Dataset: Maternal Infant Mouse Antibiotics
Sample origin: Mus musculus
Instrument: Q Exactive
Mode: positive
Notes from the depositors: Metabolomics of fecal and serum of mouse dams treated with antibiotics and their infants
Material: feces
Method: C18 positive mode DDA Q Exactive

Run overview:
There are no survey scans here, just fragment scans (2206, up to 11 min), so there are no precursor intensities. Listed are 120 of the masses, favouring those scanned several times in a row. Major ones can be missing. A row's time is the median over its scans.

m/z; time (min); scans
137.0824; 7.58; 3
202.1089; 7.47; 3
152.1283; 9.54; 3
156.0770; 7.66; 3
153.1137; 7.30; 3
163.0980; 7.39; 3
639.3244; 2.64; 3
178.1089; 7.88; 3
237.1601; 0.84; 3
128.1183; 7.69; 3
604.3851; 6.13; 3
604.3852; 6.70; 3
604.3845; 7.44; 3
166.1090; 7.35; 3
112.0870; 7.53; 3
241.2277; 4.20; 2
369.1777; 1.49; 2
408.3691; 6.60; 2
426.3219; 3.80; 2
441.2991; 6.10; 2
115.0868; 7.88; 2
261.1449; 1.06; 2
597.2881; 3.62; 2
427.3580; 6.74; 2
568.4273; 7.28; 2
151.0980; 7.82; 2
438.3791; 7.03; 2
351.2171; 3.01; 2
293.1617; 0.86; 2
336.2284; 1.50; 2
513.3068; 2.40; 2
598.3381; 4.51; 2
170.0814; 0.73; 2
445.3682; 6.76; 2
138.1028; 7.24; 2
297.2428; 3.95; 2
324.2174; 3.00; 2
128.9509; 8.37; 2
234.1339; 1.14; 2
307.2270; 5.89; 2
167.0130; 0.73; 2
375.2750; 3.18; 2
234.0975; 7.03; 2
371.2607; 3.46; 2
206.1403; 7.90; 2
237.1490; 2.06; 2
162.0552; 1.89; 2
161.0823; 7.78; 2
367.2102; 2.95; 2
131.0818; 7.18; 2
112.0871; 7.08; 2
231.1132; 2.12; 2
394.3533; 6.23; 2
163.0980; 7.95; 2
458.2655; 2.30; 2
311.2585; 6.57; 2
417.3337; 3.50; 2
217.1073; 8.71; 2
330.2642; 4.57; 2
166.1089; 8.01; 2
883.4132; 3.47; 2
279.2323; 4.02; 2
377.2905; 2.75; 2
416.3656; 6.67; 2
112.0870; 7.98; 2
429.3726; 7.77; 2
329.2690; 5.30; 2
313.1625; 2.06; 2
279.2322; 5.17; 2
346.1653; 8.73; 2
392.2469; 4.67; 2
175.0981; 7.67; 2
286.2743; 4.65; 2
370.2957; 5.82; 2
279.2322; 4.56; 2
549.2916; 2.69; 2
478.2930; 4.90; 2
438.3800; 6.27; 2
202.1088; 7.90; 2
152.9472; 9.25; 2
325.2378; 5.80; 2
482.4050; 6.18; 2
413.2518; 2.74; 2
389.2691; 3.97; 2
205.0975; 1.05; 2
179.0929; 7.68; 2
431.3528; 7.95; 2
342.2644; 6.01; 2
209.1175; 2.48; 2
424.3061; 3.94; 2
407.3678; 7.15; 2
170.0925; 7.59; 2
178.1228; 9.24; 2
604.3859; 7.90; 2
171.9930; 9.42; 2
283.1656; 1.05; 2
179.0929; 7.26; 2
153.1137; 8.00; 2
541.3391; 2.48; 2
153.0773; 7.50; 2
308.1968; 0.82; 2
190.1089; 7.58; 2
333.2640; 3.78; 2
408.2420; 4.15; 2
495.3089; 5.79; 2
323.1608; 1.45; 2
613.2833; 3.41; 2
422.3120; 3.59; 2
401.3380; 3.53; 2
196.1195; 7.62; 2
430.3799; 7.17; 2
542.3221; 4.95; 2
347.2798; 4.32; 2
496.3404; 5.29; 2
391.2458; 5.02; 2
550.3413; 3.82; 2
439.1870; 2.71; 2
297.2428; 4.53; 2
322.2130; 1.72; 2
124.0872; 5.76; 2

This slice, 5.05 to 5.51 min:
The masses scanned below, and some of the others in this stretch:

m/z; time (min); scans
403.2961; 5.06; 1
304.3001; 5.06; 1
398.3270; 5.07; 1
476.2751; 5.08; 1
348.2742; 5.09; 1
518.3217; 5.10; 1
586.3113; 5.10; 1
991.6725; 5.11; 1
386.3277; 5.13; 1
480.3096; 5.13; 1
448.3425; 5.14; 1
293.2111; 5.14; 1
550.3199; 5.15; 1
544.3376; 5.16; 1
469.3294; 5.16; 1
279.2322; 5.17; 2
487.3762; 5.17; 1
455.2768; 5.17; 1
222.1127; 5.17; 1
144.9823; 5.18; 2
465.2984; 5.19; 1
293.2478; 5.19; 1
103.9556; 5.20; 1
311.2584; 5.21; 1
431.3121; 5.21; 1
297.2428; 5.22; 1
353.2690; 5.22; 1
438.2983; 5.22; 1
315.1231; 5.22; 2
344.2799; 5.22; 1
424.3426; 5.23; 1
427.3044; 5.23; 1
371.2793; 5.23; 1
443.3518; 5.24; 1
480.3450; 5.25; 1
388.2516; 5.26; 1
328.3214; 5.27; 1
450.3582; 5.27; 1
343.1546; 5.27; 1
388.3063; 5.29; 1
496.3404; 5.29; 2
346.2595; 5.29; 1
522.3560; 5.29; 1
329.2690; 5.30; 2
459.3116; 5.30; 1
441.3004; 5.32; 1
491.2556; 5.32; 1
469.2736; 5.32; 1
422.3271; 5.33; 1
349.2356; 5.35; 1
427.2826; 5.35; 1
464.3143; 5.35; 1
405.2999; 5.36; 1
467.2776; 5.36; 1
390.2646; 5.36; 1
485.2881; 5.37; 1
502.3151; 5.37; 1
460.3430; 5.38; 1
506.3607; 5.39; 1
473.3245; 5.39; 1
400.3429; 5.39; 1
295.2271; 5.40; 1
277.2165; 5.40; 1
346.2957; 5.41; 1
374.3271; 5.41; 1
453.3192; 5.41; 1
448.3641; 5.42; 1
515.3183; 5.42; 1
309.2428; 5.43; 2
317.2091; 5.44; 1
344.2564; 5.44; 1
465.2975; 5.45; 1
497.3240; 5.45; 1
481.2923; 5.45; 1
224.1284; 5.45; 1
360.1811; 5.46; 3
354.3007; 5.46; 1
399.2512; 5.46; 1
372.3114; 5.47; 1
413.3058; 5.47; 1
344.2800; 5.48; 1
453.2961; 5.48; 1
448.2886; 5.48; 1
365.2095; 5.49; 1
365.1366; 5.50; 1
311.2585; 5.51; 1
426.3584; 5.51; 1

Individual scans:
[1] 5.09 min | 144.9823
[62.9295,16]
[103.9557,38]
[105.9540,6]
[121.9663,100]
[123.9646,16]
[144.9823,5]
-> Reads as inorganic or metal-containing ion.

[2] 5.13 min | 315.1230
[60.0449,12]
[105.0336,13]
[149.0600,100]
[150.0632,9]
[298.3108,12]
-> [M+H]+ of C18H18O5, probably Diethylene glycol dibenzoate, O=C(OCCOCCOC(=O)c1ccccc1)c1ccccc1.
Chance of each structure for C18H18O5 [M+H]+:
  Diethylene glycol dibenzoate, O=C(OCCOCCOC(=O)c1ccccc1)c1ccccc1: 0.82
  not listed: 0.18
Peaks:
  105.0336: C7H5O+ benzoyl
  149.0600: C9H9O2+

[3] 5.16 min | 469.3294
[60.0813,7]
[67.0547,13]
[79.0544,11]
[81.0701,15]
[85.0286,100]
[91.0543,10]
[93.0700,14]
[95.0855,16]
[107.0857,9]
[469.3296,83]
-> Small ions: 107.0857 C8H11+, 95.0855 C7H11+, 93.0700 C7H9+, 91.0543 C7H7+, 85.0286 C4H5O2+, 81.0701 C6H9+, 79.0544 C6H7+, 67.0547 C5H7+, 60.0813 C3H10N+. Commonly read as 85.0286 (the acylcarnitine marker), though other structures fit. Ranked ion formulas (unconfirmed): C23H50O7P+ 0.28.

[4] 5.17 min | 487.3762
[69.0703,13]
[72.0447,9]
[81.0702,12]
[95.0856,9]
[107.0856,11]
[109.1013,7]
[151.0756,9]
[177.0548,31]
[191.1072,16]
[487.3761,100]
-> Small ions: 151.0756 C9H11O2+, 109.1013 C8H13+, 107.0856 C8H11+, 95.0856 C7H11+, 81.0702 C6H9+, 72.0447 C3H6NO+, 69.0703 C5H9+.

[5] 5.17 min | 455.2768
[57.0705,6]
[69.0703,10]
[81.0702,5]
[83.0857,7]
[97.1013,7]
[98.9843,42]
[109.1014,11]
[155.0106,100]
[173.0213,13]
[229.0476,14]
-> Ion formula C21H44O8P+; adduct and structure open. Likely class: Glycerophospholipids.
Peaks:
  57.0705: C4H9+
  69.0703: C5H9+
  81.0702: C6H9+
  83.0857: C6H11+
  97.1013: C7H13+
  98.9843: H4O4P+
  109.1014: C8H13+
  155.0106: C3H8O5P+
  173.0213: C3H10O6P+
  229.0476: C6H14O7P+

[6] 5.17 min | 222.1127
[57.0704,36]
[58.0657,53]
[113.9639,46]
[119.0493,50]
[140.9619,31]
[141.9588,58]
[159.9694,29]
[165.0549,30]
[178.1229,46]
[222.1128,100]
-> Tentative composition C12H16NO3+.
Peaks:
  57.0704: C4H9+
  58.0657: C3H8N+
  119.0493: C8H7O+
  165.0549: C9H9O3+ (loss of C3H7N)
  178.1229: C11H16NO+ (loss of CO2)
  222.1128: C12H16NO3+ precursor

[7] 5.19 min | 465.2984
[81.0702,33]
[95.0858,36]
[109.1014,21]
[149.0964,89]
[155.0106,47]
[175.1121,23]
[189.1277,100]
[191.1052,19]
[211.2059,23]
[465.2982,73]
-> Ranked ion formulas (unconfirmed): C23H46O7P+ 0.62; C28H42NaO4+ 0.10. The first would be C23H45O7P as [M+H]+. Under C23H46O7P+: fragment formulas: 211.2059 C14H27O+, 189.1277 C13H17O+, 175.1121 C12H15O+, 155.0106 C3H8O5P+, 149.0964 C10H13O+, 109.1014 C8H13+, 95.0858 C7H11+, 81.0702 C6H9+.

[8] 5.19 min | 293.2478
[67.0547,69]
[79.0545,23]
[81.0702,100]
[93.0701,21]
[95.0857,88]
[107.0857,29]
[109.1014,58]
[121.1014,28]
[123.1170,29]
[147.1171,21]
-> A weak lead: FA 18:3 methyl ester, C19H32O2, [M+H]+.
Peaks:
  67.0547: C5H7+
  79.0545: C6H7+
  81.0702: C6H9+
  93.0701: C7H9+
  95.0857: C7H11+
  107.0857: C8H11+
  109.1014: C8H13+
  123.1170: C9H15+
  147.1171: C11H15+

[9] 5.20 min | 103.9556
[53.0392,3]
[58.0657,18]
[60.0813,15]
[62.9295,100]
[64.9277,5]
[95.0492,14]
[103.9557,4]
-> No confident match or formula.

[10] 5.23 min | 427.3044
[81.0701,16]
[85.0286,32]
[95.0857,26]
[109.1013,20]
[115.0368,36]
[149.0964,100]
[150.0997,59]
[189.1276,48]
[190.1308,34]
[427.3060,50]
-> C22H44NaO6+; most likely C22H44O6 as [M+Na]+. No structure assigned. This scan alone may not settle the call.
Peaks:
  81.0701: C6H9+
  85.0286: C4H5O2+
  95.0857: C7H11+
  109.1013: C8H13+
  115.0368: C3H8NaO3+
  149.0964: C10H13O+
  189.1276: C13H17O+
  427.3060: C22H44NaO6+ precursor

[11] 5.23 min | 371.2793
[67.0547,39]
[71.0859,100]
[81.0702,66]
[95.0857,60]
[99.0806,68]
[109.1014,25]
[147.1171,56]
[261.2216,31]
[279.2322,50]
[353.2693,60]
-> Probably MG 18:2;O, C21H38O5, as [M+H]+.
Peaks:
  67.0547: C5H7+
  71.0859: C5H11+
  81.0702: C6H9+
  95.0857: C7H11+
  99.0806: C6H11O+
  109.1014: C8H13+
  147.1171: C11H15+
  261.2216: C18H29O+
  279.2322: C18H31O2+ (loss of C3H8O3)
  353.2693: C21H37O4+ (loss of H2O)

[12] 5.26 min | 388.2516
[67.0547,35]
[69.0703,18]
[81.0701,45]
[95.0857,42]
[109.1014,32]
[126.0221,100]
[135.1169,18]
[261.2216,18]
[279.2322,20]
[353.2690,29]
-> Probably FA 18:2 amide of taurine, C20H37NO4S, as [M+H]+.
Peaks:
  67.0547: C5H7+
  69.0703: C5H9+
  81.0701: C6H9+
  95.0857: C7H11+
  109.1014: C8H13+
  126.0221: C2H8NO3S+
  135.1169: C10H15+
  261.2216: C18H29O+
  279.2322: C18H31O2+

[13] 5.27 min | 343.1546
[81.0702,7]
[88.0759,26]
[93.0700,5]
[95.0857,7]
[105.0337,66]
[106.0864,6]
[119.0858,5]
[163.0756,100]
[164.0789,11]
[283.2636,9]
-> Tentatively Di(propylene glycol) dibenzoate, CC(COCC(C)OC(=O)c1ccccc1)OC(=O)c1ccccc1 (C20H22O5, [M+H]+). Likely class: Benzene and substituted derivatives.
Chance of each structure for C20H22O5 [M+H]+:
  Di(propylene glycol) dibenzoate, CC(COCC(C)OC(=O)c1ccccc1)OC(=O)c1ccccc1: 0.55
  2-(2-benzoyloxypropoxy)propyl benzoate, CC(COC(=O)c1ccccc1)OCC(C)OC(=O)c1ccccc1: 0.11
  3-(3-benzoyloxypropoxy)propyl benzoate, O=C(OCCCOCCCOC(=O)c1ccccc1)c1ccccc1: 0.10
  2-(1-benzoyloxypropan-2-yloxy)propyl benzoate, CC(COC(=O)c1ccccc1)OC(C)COC(=O)c1ccccc1: 0.09
  not listed: 0.15
Peaks:
  81.0702: C6H9+
  93.0700: C7H9+
  95.0857: C7H11+
  105.0337: C7H5O+
  119.0858: C9H11+
  163.0756: C10H11O2+

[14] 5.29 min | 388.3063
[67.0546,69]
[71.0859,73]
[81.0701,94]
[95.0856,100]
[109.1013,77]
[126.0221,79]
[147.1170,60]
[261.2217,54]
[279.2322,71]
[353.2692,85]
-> Comes out with scan 11, and the two masses fit one molecule, C21H38O5, as [M+H]+ there and [M+NH4]+ here. That would make the ion C21H42NO5+.
Peaks:
  67.0546: C5H7+
  71.0859: C5H11+
  81.0701: C6H9+
  95.0856: C7H11+
  109.1013: C8H13+
  147.1170: C11H15+
  261.2217: C18H29O+
  279.2322: C18H31O2+
  353.2692: C21H37O4+ (loss of H2O + NH3)

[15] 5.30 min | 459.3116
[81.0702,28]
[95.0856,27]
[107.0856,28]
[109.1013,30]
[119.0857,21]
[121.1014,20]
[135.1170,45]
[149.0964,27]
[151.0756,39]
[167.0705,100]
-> C28H43O5+; most likely C28H42O5 as [M+H]+. No structure assigned.
Peaks:
  81.0702: C6H9+
  95.0856: C7H11+
  107.0856: C8H11+
  109.1013: C8H13+
  119.0857: C9H11+
  135.1170: C10H15+
  149.0964: C10H13O+
  151.0756: C9H11O2+
  167.0705: C9H11O3+

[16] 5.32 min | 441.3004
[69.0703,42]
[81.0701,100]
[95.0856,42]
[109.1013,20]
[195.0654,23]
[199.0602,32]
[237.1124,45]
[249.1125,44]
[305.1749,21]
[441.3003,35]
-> C28H41O4+; most likely C28H40O4 as [M+H]+. No structure assigned.
Chance of each structure for C28H40O4 [M+H]+:
  CC(C)=CCCC(C)=CCC1(CC=C(C)C)C(=O)C(CC=C(C)C)=C(O)C(C(=O)O)=C1C: 0.05
  CC(=O)C1=C(O)C2(CC=C(C)C)CC(CC=C(C)C)C(C)(C)C(CC=C(C)C)(C1=O)C2=O: 0.04
  CC(C)=CCC(=O)C1=C(O)C2(C)CC(CC=C(C)C)C(C)(C)C(CC=C(C)C)(C1=O)C2=O: 0.04
  CC(=O)c1c(O)cc(OCC=C(C)CCC=C(C)C)c(CC=C(C)CCC=C(C)C)c1O: 0.03
  not listed: 0.84
Peaks:
  69.0703: C5H9+
  81.0701: C6H9+
  95.0856: C7H11+
  109.1013: C8H13+
  195.0654: C10H11O4+
  237.1124: C13H17O4+
  249.1125: C14H17O4+
  305.1749: C18H25O4+
  441.3003: C28H41O4+ precursor

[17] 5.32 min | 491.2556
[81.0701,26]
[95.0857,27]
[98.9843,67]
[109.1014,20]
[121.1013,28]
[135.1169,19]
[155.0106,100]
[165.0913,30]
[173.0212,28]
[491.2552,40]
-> C24H40N2NaO5S+; most likely C24H40N2O5S as [M+Na]+. No structure assigned. This ion alone may not settle the call.
Peaks:
  81.0701: C6H9+
  95.0857: C7H11+
  109.1014: C8H13+
  135.1169: C10H15+
  165.0913: C10H13O2+
  173.0212: C8H6NaO3+
  491.2552: C24H40N2NaO5S+ precursor

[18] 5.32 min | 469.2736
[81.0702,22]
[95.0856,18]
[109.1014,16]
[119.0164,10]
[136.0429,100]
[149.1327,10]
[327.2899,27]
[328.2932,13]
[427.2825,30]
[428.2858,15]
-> Comes out with scan 17, and together they fit one molecule, C24H40N2O5S, as [M+Na]+ there and [M+H]+ here. The ion is then C24H41N2O5S+.
Chance of each structure for C24H40N2O5S [M+H]+:
  COC(=O)C(CSCC=C(C)CCC=C(C)CCC=C(C)C)NC(=O)C(CO)NC(C)=O (in silico): 0.17
  not listed: 0.83
Peaks:
  81.0702: C6H9+
  95.0856: C7H11+
  109.1014: C8H13+
  119.0164: C4H7O2S+
  136.0429: C4H10NO2S+
  149.1327: C11H17+
  327.2899: C20H39O3+

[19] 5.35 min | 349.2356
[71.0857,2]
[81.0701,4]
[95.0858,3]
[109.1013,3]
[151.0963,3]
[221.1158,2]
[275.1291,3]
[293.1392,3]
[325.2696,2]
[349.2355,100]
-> Tentative composition C19H34NaO4+. This scan alone may not settle the call.
Peaks:
  71.0857: C5H11+
  81.0701: C6H9+
  95.0858: C7H11+
  109.1013: C8H13+
  151.0963: C6H15O4+
  221.1158: C11H18NaO3+
  349.2355: C19H34NaO4+ precursor

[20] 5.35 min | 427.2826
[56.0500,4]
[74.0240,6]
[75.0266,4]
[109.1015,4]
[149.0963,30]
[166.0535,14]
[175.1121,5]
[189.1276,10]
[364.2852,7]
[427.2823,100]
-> C25H40NaO4+; most likely C25H40O4 as [M+Na]+. No structure assigned. This scan alone may not settle the call.
Peaks:
  109.1015: C8H13+
  149.0963: C10H13O+
  175.1121: C12H15O+
  189.1276: C13H17O+
  427.2823: C25H40NaO4+ precursor

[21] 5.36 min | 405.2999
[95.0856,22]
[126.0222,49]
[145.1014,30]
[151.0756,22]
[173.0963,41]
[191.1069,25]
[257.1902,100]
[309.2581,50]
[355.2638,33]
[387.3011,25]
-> Elutes with scan 20, and together they fit one molecule, C25H40O4, as [M+Na]+ there and [M+H]+ here. [M+H]+ of C25H40O4; a weak lead is methyl (3alpha)-3-hydroxy-12-oxocholan-24-oate, COC(=O)CCC(C)C1CCC2C3CCC4CC(O)CCC4(C)C3CC(=O)C12C or something close to it.
Peaks:
  95.0856: C7H11+
  145.1014: C11H13+
  151.0756: C9H11O2+
  173.0963: C12H13O+
  191.1069: C12H15O2+
  257.1902: C18H25O+
  309.2581: C23H33+
  355.2638: C24H35O2+

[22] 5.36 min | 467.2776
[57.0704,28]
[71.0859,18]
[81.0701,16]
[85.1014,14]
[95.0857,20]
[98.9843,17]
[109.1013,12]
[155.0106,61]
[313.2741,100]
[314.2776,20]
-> Tentative composition C22H44O8P+. Likely class: Glycerophospholipids.
Peaks:
  57.0704: C4H9+
  71.0859: C5H11+
  81.0701: C6H9+
  85.1014: C6H13+
  95.0857: C7H11+
  98.9843: H4O4P+
  109.1013: C8H13+
  155.0106: C3H8O5P+
  313.2741: C19H37O3+

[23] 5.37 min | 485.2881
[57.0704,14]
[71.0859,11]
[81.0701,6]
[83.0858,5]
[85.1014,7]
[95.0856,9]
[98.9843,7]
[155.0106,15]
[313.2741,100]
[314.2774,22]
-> Tentative: LPG 16:0 (C22H45O9P, [M+H]+).
Peaks:
  155.0106: C3H8O5P+
  313.2741: C19H37O3+

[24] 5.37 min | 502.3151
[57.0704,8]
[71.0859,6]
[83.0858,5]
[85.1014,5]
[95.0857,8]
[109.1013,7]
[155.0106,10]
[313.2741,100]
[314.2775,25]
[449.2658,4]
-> Elutes with scan 23, and the two masses fit one molecule, C22H45O9P, as [M+H]+ there and [M+NH4]+ here. Probably LPG 16:0, C22H45O9P, as [M+NH4]+.
Peaks:
  57.0704: C4H9+
  71.0859: C5H11+
  83.0858: C6H11+
  85.1014: C6H13+
  95.0857: C7H11+
  109.1013: C8H13+
  155.0106: C3H8O5P+
  313.2741: C19H37O3+
  449.2658: C22H42O7P+ (loss of 2 H2O + NH3)

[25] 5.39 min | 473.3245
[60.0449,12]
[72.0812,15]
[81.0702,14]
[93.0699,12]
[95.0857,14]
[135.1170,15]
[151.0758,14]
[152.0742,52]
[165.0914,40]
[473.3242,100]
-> C27H46NaO5+; most likely C27H46O5 as [M+Na]+. No structure assigned. This scan alone may not settle the call.
Peaks:
  81.0702: C6H9+
  93.0699: C7H9+
  95.0857: C7H11+
  135.1170: C10H15+
  151.0758: C9H11O2+
  165.0914: C10H13O2+
  473.3242: C27H46NaO5+ precursor

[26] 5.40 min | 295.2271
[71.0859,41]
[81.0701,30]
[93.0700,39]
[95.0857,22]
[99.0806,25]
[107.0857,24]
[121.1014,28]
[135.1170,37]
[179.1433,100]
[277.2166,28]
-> Lipid FA 18:3;O (C18H30O3, [M+H]+), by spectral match. The places of the oxygens and of any double bond are not determined.
Peaks:
  71.0859: C5H11+
  81.0701: C6H9+
  93.0700: C7H9+
  95.0857: C7H11+
  99.0806: C6H11O+
  107.0857: C8H11+
  135.1170: C10H15+
  179.1433: C12H19O+
  277.2166: C18H29O2+ (loss of H2O)

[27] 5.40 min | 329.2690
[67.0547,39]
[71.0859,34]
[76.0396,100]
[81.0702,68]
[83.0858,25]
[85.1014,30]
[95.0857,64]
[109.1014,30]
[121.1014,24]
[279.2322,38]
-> Ion formula C19H37O4+; adduct and structure open. Likely class: Fatty Acyls.
Peaks:
  67.0547: C5H7+
  71.0859: C5H11+
  81.0702: C6H9+
  83.0858: C6H11+
  85.1014: C6H13+
  95.0857: C7H11+
  109.1014: C8H13+
  279.2322: C18H31O2+

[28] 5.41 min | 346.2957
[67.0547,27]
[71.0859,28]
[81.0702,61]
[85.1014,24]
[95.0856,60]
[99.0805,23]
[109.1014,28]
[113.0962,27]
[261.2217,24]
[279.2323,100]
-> A weak lead: FA 19:1;O2, C19H36O4, [M+NH4]+.
Peaks:
  67.0547: C5H7+
  71.0859: C5H11+
  81.0702: C6H9+
  85.1014: C6H13+
  95.0856: C7H11+
  99.0805: C6H11O+
  109.1014: C8H13+
  113.0962: C7H13O+
  261.2217: C18H29O+
  279.2323: C18H31O2+

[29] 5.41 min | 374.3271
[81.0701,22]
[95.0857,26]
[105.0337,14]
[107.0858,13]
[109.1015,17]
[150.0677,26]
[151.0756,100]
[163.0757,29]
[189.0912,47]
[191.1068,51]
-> Ranked ion formulas (unconfirmed): C21H44NO4+ 0.74. The first would be C21H40O4 as [M+NH4]+. Under C21H44NO4+: assigned ions: 151.0756 C9H11O2+, 109.1015 C8H13+, 107.0858 C8H11+, 105.0337 C7H5O+, 95.0857 C7H11+, 81.0701 C6H9+.

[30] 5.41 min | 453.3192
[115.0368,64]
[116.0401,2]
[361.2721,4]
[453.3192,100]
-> C24H46NaO6+; most likely C24H46O6 as [M+Na]+. No structure assigned.
Peaks:
  115.0368: C3H8NaO3+
  361.2721: C21H38NaO3+ (loss of C3H8O3)
  453.3192: C24H46NaO6+ precursor

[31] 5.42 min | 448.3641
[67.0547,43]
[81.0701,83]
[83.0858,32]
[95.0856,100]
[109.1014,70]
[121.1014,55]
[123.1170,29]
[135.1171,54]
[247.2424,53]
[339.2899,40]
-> Appears at about the same time as scan 30, and together they fit one molecule, C24H46O6, as [M+Na]+ there and [M+NH4]+ here. That would make the ion C24H50NO6+.
Peaks:
  67.0547: C5H7+
  81.0701: C6H9+
  83.0858: C6H11+
  95.0856: C7H11+
  109.1014: C8H13+
  123.1170: C9H15+
  135.1171: C10H15+
  339.2899: C21H39O3+

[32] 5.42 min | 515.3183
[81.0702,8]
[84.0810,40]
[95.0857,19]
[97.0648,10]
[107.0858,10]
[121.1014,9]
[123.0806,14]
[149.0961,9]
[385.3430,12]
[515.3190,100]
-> Small ions: 149.0961 C10H13O+, 123.0806 C8H11O+, 107.0858 C8H11+, 97.0648 C6H9O+, 95.0857 C7H11+, 84.0810 C5H10N+, 81.0702 C6H9+. Commonly read as 84.0810 (lysine or pipecolate immonium), though other structures fit.

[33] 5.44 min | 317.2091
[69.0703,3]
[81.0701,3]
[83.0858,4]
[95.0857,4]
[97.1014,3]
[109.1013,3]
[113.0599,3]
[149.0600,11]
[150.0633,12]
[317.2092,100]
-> Elutes with scan 26, and together they fit one molecule, C18H30O3, as [M+H]+ there and [M+Na]+ here. That would make the ion C18H30NaO3+.
Peaks:
  69.0703: C5H9+
  81.0701: C6H9+
  83.0858: C6H11+
  95.0857: C7H11+
  97.1014: C7H13+
  109.1013: C8H13+
  113.0599: C6H9O2+
  149.0600: C9H9O2+
  317.2092: C18H30NaO3+ precursor

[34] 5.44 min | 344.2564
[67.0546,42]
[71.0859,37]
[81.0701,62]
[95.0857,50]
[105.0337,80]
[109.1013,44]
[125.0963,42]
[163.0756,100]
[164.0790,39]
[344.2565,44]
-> A weak lead: NAE 18:3, C20H35NO2, [M+Na]+. This ion alone may not settle the call.
Peaks:
  67.0546: C5H7+
  71.0859: C5H11+
  81.0701: C6H9+
  95.0857: C7H11+
  105.0337: C7H5O+
  109.1013: C8H13+
  125.0963: C8H13O+
  163.0756: C10H11O2+
  344.2565: C20H35NNaO2+ precursor

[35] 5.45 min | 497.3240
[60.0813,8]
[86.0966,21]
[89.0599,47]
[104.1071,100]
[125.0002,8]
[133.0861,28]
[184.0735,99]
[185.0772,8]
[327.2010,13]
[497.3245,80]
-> Small ions: 133.0861 C6H13O3+, 104.1071 C5H14NO+, 89.0599 C4H9O2+, 86.0966 C5H12N+, 60.0813 C3H10N+. Commonly read as 133.0861 (polyethylene glycol unit), 104.1071 (choline), 89.0599 (polyethylene glycol unit), though other structures fit.

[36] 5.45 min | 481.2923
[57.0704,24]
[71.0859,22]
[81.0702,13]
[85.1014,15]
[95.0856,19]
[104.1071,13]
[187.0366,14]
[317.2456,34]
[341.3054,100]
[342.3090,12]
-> A weak lead: LPG O-17:2, C23H45O8P, [M+H]+. This scan alone may not settle the call.
Peaks:
  57.0704: C4H9+
  71.0859: C5H11+
  81.0702: C6H9+
  85.1014: C6H13+
  95.0856: C7H11+
  187.0366: C4H12O6P+
  341.3054: C21H41O3+

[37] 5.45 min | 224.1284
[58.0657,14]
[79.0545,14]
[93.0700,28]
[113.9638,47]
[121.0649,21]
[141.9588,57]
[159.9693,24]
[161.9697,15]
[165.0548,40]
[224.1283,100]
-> Ion formula C12H18NO3+; adduct and structure open.

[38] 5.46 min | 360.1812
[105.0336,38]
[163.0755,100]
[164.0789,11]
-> Tentatively Di(propylene glycol) dibenzoate, CC(COCC(C)OC(=O)c1ccccc1)OC(=O)c1ccccc1 (C20H22O5, [M+NH4]+). Likely class: Benzene and substituted derivatives.
Chance of each structure for C20H22O5 [M+NH4]+:
  Di(propylene glycol) dibenzoate, CC(COCC(C)OC(=O)c1ccccc1)OC(=O)c1ccccc1: 0.63
  2-(2-benzoyloxypropoxy)propyl benzoate, CC(COC(=O)c1ccccc1)OCC(C)OC(=O)c1ccccc1: 0.14
  2-(1-benzoyloxypropan-2-yloxy)propyl benzoate, CC(COC(=O)c1ccccc1)OC(C)COC(=O)c1ccccc1: 0.06
  3-(3-benzoyloxypropoxy)propyl benzoate, O=C(OCCCOCCCOC(=O)c1ccccc1)c1ccccc1: 0.04
  not listed: 0.13
Peaks:
  105.0336: C7H5O+
  163.0755: C10H11O2+

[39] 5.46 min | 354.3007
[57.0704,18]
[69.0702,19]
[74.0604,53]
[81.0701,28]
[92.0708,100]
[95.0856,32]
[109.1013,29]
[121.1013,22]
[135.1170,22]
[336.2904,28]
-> A weak lead: FA 18:2 amide of serinol, C21H39NO3, [M+H]+.
Peaks:
  57.0704: C4H9+
  69.0702: C5H9+
  74.0604: C3H8NO+
  81.0701: C6H9+
  92.0708: C3H10NO2+
  95.0856: C7H11+
  109.1013: C8H13+
  135.1170: C10H15+
  336.2904: C21H38NO2+ (loss of H2O)

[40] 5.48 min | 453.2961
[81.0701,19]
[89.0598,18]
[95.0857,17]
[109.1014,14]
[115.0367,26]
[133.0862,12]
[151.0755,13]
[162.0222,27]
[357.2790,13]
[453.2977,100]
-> Tentative composition C24H41N2O6+. This ion alone may not settle the call.
Peaks:
  81.0701: C6H9+
  95.0857: C7H11+
  109.1014: C8H13+
  151.0755: C9H11O2+
  453.2977: C24H41N2O6+ precursor

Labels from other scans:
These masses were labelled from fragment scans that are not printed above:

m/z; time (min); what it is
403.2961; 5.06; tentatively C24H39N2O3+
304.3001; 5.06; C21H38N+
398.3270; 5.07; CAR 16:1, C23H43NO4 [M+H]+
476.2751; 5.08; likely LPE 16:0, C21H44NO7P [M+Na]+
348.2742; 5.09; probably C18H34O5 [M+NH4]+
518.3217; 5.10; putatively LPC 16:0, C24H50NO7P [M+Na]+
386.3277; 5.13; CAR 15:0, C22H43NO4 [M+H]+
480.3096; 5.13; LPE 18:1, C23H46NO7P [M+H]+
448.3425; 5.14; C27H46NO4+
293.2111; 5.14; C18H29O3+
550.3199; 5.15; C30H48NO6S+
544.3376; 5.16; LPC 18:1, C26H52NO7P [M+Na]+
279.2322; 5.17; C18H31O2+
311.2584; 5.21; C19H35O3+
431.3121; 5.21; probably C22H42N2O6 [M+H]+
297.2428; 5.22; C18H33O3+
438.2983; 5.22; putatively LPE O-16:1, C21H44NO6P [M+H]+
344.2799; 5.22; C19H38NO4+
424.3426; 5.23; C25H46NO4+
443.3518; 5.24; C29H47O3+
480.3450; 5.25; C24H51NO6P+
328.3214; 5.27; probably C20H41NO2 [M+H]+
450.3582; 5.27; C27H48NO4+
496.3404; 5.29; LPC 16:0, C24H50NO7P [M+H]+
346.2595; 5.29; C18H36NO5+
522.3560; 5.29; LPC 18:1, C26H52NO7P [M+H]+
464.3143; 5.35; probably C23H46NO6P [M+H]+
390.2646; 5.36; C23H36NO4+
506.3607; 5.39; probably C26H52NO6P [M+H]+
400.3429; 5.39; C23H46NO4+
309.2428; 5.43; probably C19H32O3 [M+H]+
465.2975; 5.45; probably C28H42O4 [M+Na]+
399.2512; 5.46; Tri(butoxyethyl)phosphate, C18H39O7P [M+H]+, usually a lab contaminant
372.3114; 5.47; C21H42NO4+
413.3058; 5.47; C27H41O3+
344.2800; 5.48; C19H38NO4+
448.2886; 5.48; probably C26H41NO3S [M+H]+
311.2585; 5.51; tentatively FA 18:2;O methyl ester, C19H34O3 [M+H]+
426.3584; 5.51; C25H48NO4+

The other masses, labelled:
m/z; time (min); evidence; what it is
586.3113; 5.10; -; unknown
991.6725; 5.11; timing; probably [2M+H]+ of the molecule that gives 518.3217 (putatively LPC 16:0)
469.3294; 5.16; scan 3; unknown
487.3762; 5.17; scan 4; unknown
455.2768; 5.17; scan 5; C21H44O8P+
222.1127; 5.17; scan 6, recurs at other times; tentatively C12H16NO3+ (perhaps background, or a peak's tail)
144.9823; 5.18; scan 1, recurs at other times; probably an inorganic or metal-containing ion (perhaps background, or a peak's tail)
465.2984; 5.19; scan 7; unknown
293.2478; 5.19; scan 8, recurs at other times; tentatively FA 18:3 methyl ester, C19H32O2 [M+H]+ (perhaps background, or a peak's tail)
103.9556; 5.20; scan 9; unknown
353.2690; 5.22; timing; probably [M+H-H2O]+ of the molecule that gives 371.2793 (likely MG 18:2;O)
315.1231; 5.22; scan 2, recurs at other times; likely Diethylene glycol dibenzoate, C18H18O5 [M+H]+, usually a lab contaminant (perhaps background, or a peak's tail)
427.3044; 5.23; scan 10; probably C22H44O6 [M+Na]+
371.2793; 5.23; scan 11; likely MG 18:2;O, C21H38O5 [M+H]+
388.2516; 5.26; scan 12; likely FA 18:2 amide of taurine, C20H37NO4S [M+H]+
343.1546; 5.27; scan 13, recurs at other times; tentatively Di(propylene glycol) dibenzoate, C20H22O5 [M+H]+, usually a lab contaminant (perhaps background, or a peak's tail)
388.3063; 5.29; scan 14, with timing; probably [M+NH4]+ of the molecule that gives 371.2793 (likely MG 18:2;O)
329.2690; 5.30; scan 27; C19H37O4+
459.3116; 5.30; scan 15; probably C28H42O5 [M+H]+
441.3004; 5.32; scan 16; probably C28H40O4 [M+H]+
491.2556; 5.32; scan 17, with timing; probably [M+Na]+ of the molecule that gives 469.2736 (C24H40N2O5S)
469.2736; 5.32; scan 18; probably C24H40N2O5S [M+H]+
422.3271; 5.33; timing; probably [M+NH4]+ of the molecule that gives 405.2999 (C25H40O4)
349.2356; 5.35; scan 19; tentatively C19H34NaO4+
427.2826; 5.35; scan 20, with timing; probably [M+Na]+ of the molecule that gives 405.2999 (C25H40O4)
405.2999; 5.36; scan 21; tentatively methyl (3alpha)-3-hydroxy-12-oxocholan-24-oate or an isomer, C25H40O4 [M+H]+
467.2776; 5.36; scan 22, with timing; probably [M+H-H2O]+ of the molecule that gives 502.3151 (likely LPG 16:0)
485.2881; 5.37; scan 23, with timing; probably [M+H]+ of the molecule that gives 502.3151 (likely LPG 16:0)
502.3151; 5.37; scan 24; likely LPG 16:0, C22H45O9P [M+NH4]+
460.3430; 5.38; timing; probably [M+NH4]+ of the molecule that gives 465.2975 (C28H42O4)
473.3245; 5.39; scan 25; probably C27H46O5 [M+Na]+
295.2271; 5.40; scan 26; putatively FA 18:3;O, C18H30O3 [M+H]+
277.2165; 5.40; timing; probably [M+H-H2O]+ of the molecule that gives 295.2271 (putatively FA 18:3;O)
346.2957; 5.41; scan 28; tentatively FA 19:1;O2, C19H36O4 [M+NH4]+
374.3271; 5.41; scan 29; unknown
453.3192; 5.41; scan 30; probably C24H46O6 [M+Na]+
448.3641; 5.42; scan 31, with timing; probably [M+NH4]+ of the molecule that gives 453.3192 (C24H46O6)
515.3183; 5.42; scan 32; unknown
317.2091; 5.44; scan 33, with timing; probably [M+Na]+ of the molecule that gives 295.2271 (putatively FA 18:3;O)
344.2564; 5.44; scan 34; tentatively NAE 18:3, C20H35NO2 [M+Na]+
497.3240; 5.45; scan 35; unknown
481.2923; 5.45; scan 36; tentatively LPG O-17:2, C23H45O8P [M+H]+
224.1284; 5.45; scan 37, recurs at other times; probably C12H18NO3+ (perhaps background, or a peak's tail)
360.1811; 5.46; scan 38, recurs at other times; tentatively Di(propylene glycol) dibenzoate, C20H22O5 [M+NH4]+, usually a lab contaminant (perhaps background, or a peak's tail)
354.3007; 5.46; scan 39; tentatively FA 18:2 amide of serinol, C21H39NO3 [M+H]+
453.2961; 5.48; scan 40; tentatively C24H41N2O6+
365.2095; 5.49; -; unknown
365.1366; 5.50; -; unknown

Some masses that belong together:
- At 5.10 min, 2 masses probably come from one molecule, putatively LPC 16:0 (C24H50NO7P): 518.3217 [M+Na]+ and 991.6725 [2M+H]+.
- At 5.23 min, 3 masses probably come from one molecule, likely MG 18:2;O (C21H38O5): 371.2793 [M+H]+, 388.3063 [M+NH4]+ and 353.2690 [M+H-H2O]+.
- At 5.32 min, 2 masses probably come from one molecule, C24H40N2O5S: 469.2736 [M+H]+ and 491.2556 [M+Na]+.
- At 5.36 min, 3 masses probably come from one molecule, tentatively methyl (3alpha)-3-hydroxy-12-oxocholan-24-oate or an isomer (C25H40O4): 405.2999 [M+H]+, 427.2826 [M+Na]+ and 422.3271 [M+NH4]+.
- At 5.37 min, 3 masses probably come from one molecule, likely LPG 16:0 (C22H45O9P): 502.3151 [M+NH4]+, 485.2881 [M+H]+ and 467.2776 [M+H-H2O]+.
- At 5.40 min, 3 masses probably come from one molecule, putatively FA 18:3;O (C18H30O3): 295.2271 [M+H]+, 317.2091 [M+Na]+ and 277.2165 [M+H-H2O]+.
- At 5.41 min, 2 masses probably come from one molecule, C24H46O6: 453.3192 [M+Na]+ and 448.3641 [M+NH4]+.
- At 5.45 min, 2 masses probably come from one molecule, C28H42O4: 465.2975 [M+Na]+ and 460.3430 [M+NH4]+.